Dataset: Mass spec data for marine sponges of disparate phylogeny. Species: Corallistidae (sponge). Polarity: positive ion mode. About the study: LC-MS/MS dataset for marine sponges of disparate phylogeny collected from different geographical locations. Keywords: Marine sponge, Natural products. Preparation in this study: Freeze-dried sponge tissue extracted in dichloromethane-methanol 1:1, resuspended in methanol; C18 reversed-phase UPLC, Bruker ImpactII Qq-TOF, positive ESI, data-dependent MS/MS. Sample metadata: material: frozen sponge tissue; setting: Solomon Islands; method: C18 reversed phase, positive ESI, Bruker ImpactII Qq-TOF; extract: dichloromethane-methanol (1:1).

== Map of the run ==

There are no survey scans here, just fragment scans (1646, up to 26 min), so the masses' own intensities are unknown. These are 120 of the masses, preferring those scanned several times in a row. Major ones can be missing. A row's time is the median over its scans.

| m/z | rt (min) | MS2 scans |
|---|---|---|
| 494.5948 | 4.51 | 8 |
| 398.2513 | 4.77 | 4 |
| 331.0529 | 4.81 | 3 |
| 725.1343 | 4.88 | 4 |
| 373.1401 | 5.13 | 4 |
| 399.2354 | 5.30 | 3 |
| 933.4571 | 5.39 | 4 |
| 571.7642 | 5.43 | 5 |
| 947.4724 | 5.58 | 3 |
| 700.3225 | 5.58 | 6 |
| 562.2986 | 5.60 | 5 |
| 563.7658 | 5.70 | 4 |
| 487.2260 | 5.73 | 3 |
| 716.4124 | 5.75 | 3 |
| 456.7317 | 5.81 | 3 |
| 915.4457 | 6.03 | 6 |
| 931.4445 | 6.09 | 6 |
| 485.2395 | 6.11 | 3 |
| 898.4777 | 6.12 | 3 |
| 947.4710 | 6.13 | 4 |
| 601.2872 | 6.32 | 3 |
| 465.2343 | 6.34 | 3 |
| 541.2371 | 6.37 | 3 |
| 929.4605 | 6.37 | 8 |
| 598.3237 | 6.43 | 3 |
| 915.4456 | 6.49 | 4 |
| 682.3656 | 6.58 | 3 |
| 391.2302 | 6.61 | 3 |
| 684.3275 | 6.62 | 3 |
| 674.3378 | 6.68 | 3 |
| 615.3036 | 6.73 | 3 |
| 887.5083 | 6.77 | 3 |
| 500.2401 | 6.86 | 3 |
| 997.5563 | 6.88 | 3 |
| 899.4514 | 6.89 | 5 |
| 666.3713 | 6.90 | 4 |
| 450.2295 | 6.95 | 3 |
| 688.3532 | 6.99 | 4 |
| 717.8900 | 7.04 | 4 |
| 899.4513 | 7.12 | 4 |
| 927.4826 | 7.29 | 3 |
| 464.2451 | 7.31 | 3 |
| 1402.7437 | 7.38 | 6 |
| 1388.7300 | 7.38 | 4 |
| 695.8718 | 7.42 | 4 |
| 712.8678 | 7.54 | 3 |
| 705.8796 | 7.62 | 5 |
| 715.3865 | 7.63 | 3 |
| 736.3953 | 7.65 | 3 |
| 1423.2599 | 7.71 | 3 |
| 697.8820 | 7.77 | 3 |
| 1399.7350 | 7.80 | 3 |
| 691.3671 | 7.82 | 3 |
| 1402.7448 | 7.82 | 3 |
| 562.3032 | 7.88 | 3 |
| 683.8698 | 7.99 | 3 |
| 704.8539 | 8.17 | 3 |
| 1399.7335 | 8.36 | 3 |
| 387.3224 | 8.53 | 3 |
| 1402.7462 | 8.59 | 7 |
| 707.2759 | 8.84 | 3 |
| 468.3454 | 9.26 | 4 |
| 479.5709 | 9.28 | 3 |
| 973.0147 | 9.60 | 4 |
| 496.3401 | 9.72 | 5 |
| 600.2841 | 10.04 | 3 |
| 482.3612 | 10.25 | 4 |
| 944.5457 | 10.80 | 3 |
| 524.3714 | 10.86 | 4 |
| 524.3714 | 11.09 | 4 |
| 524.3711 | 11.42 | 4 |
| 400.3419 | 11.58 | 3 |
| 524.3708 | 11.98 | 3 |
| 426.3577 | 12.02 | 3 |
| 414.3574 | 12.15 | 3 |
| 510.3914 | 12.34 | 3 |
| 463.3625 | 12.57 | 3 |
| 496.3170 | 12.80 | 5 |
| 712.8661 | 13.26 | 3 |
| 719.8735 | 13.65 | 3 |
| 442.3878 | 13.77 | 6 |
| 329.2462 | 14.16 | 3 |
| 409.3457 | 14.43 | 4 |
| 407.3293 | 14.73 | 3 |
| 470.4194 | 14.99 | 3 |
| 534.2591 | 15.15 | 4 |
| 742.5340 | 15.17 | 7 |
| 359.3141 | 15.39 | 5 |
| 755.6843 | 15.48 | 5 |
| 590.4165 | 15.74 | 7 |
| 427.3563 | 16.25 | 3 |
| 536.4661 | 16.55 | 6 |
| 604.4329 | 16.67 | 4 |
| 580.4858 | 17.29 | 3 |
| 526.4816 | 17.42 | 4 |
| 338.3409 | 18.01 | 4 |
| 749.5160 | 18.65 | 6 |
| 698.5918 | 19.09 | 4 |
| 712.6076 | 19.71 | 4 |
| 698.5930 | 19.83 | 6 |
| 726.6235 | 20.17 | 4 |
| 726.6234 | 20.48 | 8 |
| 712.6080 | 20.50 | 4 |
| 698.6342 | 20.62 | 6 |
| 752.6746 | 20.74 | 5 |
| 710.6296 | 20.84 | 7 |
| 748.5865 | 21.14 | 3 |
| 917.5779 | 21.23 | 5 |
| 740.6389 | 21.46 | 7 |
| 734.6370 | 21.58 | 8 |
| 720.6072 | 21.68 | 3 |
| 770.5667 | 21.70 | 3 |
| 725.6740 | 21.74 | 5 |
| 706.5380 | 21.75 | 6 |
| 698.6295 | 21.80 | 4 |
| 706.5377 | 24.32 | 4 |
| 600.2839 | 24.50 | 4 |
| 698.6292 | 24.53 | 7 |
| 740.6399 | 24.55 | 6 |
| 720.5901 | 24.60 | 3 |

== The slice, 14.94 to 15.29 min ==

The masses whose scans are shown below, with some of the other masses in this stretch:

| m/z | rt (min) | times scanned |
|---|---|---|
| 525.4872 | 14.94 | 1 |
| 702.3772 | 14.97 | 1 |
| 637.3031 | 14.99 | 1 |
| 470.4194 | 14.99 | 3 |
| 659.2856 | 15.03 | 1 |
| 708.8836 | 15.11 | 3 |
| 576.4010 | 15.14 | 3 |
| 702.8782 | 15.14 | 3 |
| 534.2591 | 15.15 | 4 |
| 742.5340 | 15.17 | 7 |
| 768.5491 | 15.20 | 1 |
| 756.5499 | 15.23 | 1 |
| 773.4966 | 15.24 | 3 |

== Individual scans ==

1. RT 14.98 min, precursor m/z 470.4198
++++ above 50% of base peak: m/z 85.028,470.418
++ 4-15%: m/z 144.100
Composition C28H56NO4+; not identified further. Confidence 1.00.
Assigned peaks: 470.418: precursor; 144.100: C7H14NO2+; 85.028: C4H5O2+

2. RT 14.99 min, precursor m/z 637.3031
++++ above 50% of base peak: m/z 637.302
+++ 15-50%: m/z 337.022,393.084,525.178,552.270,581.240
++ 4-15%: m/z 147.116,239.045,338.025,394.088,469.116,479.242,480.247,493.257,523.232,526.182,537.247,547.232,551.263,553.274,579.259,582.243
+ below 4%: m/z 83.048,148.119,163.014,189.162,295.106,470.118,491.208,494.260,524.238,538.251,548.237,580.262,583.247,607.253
Likely formula C33H50O8P2 ([M+H]+, ion C33H51O8P2+). This scan alone may not settle the call. Confidence 0.74.
Assigned peaks: 637.302: precursor; 607.253: C31H45O8P2+ (C2H6 lost); 581.240: C29H43O8P2+ (C4H8 lost); 579.259: C30H45O7P2+ (C3H6O lost); 551.263: C29H45O6P2+ (C4H6O2 lost); 547.232: C29H41O6P2+ (C4H10O2 lost); 537.247: C28H43O6P2+; 525.178: C25H35O8P2+; 523.232: C27H41O6P2+; 491.208: C26H37O5P2+; 469.116: C21H27O8P2+; 393.084: C15H23O8P2+; 189.162: C14H21+; 163.014: C5H8O4P+; 147.116: C11H15+; 83.048: C5H7O+
Possible structures for C33H50O8P2 [M+H]+ (probability): 35% CC(C)(C)c1ccc(OP2(=O)OCC3(CO2)COP(=O)(Oc2ccc(C(C)(C)C)cc2C(C)(C)C)OC3)c(C(C)(C)C)c1; 65% not listed

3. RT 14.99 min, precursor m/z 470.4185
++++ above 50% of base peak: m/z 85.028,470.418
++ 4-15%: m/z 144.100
Composition C28H56NO4+; not identified further. Confidence 1.00. Likely class: Fatty Acyls.
Assigned peaks: 470.418: precursor; 144.100: C7H14NO2+; 85.028: C4H5O2+

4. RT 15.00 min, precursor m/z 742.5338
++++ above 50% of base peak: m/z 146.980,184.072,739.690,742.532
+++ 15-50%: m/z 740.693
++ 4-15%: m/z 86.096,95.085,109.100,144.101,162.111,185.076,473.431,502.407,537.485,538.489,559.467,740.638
Tentative composition C39H78NNaO8P+. Confidence 0.62.
Assigned peaks: 742.532: precursor; 162.111: C7H16NO3+; 146.980: C2H5NaO4P+; 144.101: C7H14NO2+; 109.100: C8H13+; 95.085: C7H11+; 86.096: C5H12N+

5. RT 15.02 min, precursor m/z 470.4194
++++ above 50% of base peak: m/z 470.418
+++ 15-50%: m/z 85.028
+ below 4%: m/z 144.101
Composition C28H56NO4+; not identified further. Confidence 1.00. Likely class: Fatty Acyls.
Assigned peaks: 470.418: precursor; 144.101: C7H14NO2+; 85.028: C4H5O2+

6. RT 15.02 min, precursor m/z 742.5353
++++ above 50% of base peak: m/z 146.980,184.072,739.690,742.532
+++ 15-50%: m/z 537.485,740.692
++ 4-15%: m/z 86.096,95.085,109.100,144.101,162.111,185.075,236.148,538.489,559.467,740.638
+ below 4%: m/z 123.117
Tentative composition C39H78NNaO8P+. Confidence 0.62.
Assigned peaks: 742.532: precursor; 236.148: C10H22NO5+; 162.111: C7H16NO3+; 146.980: C2H5NaO4P+; 144.101: C7H14NO2+; 109.100: C8H13+; 95.085: C7H11+; 86.096: C5H12N+

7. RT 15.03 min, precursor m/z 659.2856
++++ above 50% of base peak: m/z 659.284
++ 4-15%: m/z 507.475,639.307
Elutes with scan 2, and together they fit one molecule, C33H50O8P2, as [M+H]+ there and [M+Na]+ here. So this ion is probably C33H50NaO8P2+.

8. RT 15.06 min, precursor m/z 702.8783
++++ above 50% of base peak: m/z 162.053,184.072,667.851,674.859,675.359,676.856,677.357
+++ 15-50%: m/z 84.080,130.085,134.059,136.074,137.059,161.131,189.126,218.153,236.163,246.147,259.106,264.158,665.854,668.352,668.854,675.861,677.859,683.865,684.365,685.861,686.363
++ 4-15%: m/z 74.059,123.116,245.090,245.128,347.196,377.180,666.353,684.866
By mass alone: 84.080 C5H10N+, 74.059 C3H8NO+. Often a marker: 84.080 (lysine or pipecolate immonium); isomers are possible. No formula scored well. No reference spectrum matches.

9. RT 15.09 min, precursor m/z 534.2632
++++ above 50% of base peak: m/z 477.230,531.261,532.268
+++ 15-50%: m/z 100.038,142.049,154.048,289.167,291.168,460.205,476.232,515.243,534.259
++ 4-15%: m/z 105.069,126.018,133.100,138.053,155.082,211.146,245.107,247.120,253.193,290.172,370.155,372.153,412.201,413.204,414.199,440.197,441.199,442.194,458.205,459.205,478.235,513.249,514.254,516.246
By mass alone: 126.018 C5H4NO3+. No formula scored well. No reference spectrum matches.

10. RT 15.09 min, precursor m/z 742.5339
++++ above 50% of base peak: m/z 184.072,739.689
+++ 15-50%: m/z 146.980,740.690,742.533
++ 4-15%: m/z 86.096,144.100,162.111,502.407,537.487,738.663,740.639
Tentative composition C39H78NNaO8P+. Confidence 0.62.
Assigned peaks: 742.533: precursor; 162.111: C7H16NO3+; 146.980: C2H5NaO4P+; 144.100: C7H14NO2+; 86.096: C5H12N+

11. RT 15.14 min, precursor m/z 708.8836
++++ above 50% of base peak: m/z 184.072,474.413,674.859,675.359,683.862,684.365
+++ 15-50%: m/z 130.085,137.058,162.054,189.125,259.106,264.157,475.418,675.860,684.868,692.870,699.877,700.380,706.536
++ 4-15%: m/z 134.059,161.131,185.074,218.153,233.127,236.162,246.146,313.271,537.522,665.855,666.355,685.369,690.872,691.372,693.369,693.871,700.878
Mass differences fit H2O to 690.872. No formula scored well. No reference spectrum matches.

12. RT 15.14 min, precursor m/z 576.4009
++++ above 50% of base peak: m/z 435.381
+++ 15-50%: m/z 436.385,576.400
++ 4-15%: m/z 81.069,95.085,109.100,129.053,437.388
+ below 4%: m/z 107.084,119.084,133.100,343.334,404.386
Composition C30H59NO7P+; not identified further. Confidence 0.97.
Assigned peaks: 576.400: precursor; 435.381: C28H51O3+; 129.053: C6H9O3+; 109.100: C8H13+; 95.085: C7H11+; 81.069: C6H9+

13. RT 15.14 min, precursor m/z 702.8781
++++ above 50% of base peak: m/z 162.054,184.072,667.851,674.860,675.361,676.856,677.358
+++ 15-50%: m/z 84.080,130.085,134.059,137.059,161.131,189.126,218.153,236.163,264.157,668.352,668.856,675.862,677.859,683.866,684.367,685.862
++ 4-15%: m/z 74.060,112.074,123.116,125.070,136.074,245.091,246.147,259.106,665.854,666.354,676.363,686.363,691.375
By mass alone: 84.080 C5H10N+, 74.060 C3H8NO+. Often a marker: 84.080 (lysine or pipecolate immonium); isomers are possible. No formula scored well. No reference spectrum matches.

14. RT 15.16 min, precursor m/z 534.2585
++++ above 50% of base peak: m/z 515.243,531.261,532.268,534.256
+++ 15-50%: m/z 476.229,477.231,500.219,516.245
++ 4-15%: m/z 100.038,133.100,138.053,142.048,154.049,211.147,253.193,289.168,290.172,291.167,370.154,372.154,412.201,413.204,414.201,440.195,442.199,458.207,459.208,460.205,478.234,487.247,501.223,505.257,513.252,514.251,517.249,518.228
Tentative composition C33H33N4O3+. The selected precursor is its M+1 isotope peak. Confidence 0.57.

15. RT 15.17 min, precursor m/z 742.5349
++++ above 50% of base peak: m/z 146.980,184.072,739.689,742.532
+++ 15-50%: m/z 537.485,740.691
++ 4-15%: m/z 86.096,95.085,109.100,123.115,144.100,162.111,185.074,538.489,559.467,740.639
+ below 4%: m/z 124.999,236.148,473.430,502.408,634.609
Tentative composition C39H78NNaO8P+. Confidence 0.62.
Assigned peaks: 742.532: precursor; 162.111: C7H16NO3+; 146.980: C2H5NaO4P+; 144.100: C7H14NO2+; 109.100: C8H13+; 95.085: C7H11+; 86.096: C5H12N+

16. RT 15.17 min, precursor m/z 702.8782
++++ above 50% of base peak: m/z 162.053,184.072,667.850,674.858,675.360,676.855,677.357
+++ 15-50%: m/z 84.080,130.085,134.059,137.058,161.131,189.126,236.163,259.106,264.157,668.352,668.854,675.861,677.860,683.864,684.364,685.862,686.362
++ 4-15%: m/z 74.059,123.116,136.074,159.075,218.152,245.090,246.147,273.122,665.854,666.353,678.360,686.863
By mass alone: 84.080 C5H10N+, 74.059 C3H8NO+. Often a marker: 84.080 (lysine or pipecolate immonium); isomers are possible. No formula scored well. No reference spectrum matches.

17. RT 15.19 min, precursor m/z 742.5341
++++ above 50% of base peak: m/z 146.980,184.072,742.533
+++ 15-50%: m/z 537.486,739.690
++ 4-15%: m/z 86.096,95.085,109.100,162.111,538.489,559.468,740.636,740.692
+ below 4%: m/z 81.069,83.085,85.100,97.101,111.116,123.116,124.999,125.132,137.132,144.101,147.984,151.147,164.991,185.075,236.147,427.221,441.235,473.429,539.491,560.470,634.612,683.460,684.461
Probably PC 31:0, C39H78NO8P, as [M+Na]+. Confidence 0.78.
Assigned peaks: 742.533: precursor; 162.111: C7H16NO3+; 146.980: C2H5NaO4P+; 109.100: C8H13+; 95.085: C7H11+; 86.096: C5H12N+

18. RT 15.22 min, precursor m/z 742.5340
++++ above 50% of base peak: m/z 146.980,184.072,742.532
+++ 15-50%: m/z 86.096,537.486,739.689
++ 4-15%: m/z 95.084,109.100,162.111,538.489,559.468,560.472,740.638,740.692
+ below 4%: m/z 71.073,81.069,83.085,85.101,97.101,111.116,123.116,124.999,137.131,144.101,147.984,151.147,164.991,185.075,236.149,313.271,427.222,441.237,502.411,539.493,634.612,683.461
Probably PC 31:0, C39H78NO8P, as [M+Na]+. Confidence 0.78.
Assigned peaks: 742.532: precursor; 162.111: C7H16NO3+; 146.980: C2H5NaO4P+; 109.100: C8H13+; 95.084: C7H11+; 86.096: C5H12N+

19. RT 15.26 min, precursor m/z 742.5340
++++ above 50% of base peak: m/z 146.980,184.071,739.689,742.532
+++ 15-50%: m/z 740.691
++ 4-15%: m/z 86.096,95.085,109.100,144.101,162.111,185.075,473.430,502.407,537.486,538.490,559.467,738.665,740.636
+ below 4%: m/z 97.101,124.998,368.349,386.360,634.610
Tentative composition C39H78NNaO8P+. Confidence 0.62.
Assigned peaks: 742.532: precursor; 162.111: C7H16NO3+; 146.980: C2H5NaO4P+; 144.101: C7H14NO2+; 109.100: C8H13+; 95.085: C7H11+; 86.096: C5H12N+

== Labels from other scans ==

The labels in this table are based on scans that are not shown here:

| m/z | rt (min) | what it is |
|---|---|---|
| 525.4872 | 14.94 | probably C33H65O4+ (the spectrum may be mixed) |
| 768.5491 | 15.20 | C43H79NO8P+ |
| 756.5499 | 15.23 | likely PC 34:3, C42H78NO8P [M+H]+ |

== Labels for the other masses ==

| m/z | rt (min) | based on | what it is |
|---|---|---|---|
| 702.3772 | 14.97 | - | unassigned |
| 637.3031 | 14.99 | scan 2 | probably C33H50O8P2 [M+H]+ |
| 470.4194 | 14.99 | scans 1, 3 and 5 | C28H56NO4+ |
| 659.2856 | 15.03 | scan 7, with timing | probably [M+Na]+ of the molecule that gives 637.3031 (C33H50O8P2) |
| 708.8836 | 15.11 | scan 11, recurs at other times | unassigned (perhaps background, or a peak's tail) |
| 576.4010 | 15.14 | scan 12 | C30H59NO7P+ |
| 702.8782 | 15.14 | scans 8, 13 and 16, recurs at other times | unassigned (perhaps background, or a peak's tail) |
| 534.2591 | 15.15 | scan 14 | perhaps an isotope peak of C33H33N4O3+ |
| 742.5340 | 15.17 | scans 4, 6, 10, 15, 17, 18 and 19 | likely PC 31:0, C39H78NO8P [M+Na]+ |
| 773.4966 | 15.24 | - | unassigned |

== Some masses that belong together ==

- At 14.99 min, 2 masses probably come from one molecule, C33H50O8P2: 637.3031 [M+H]+ and 659.2856 [M+Na]+.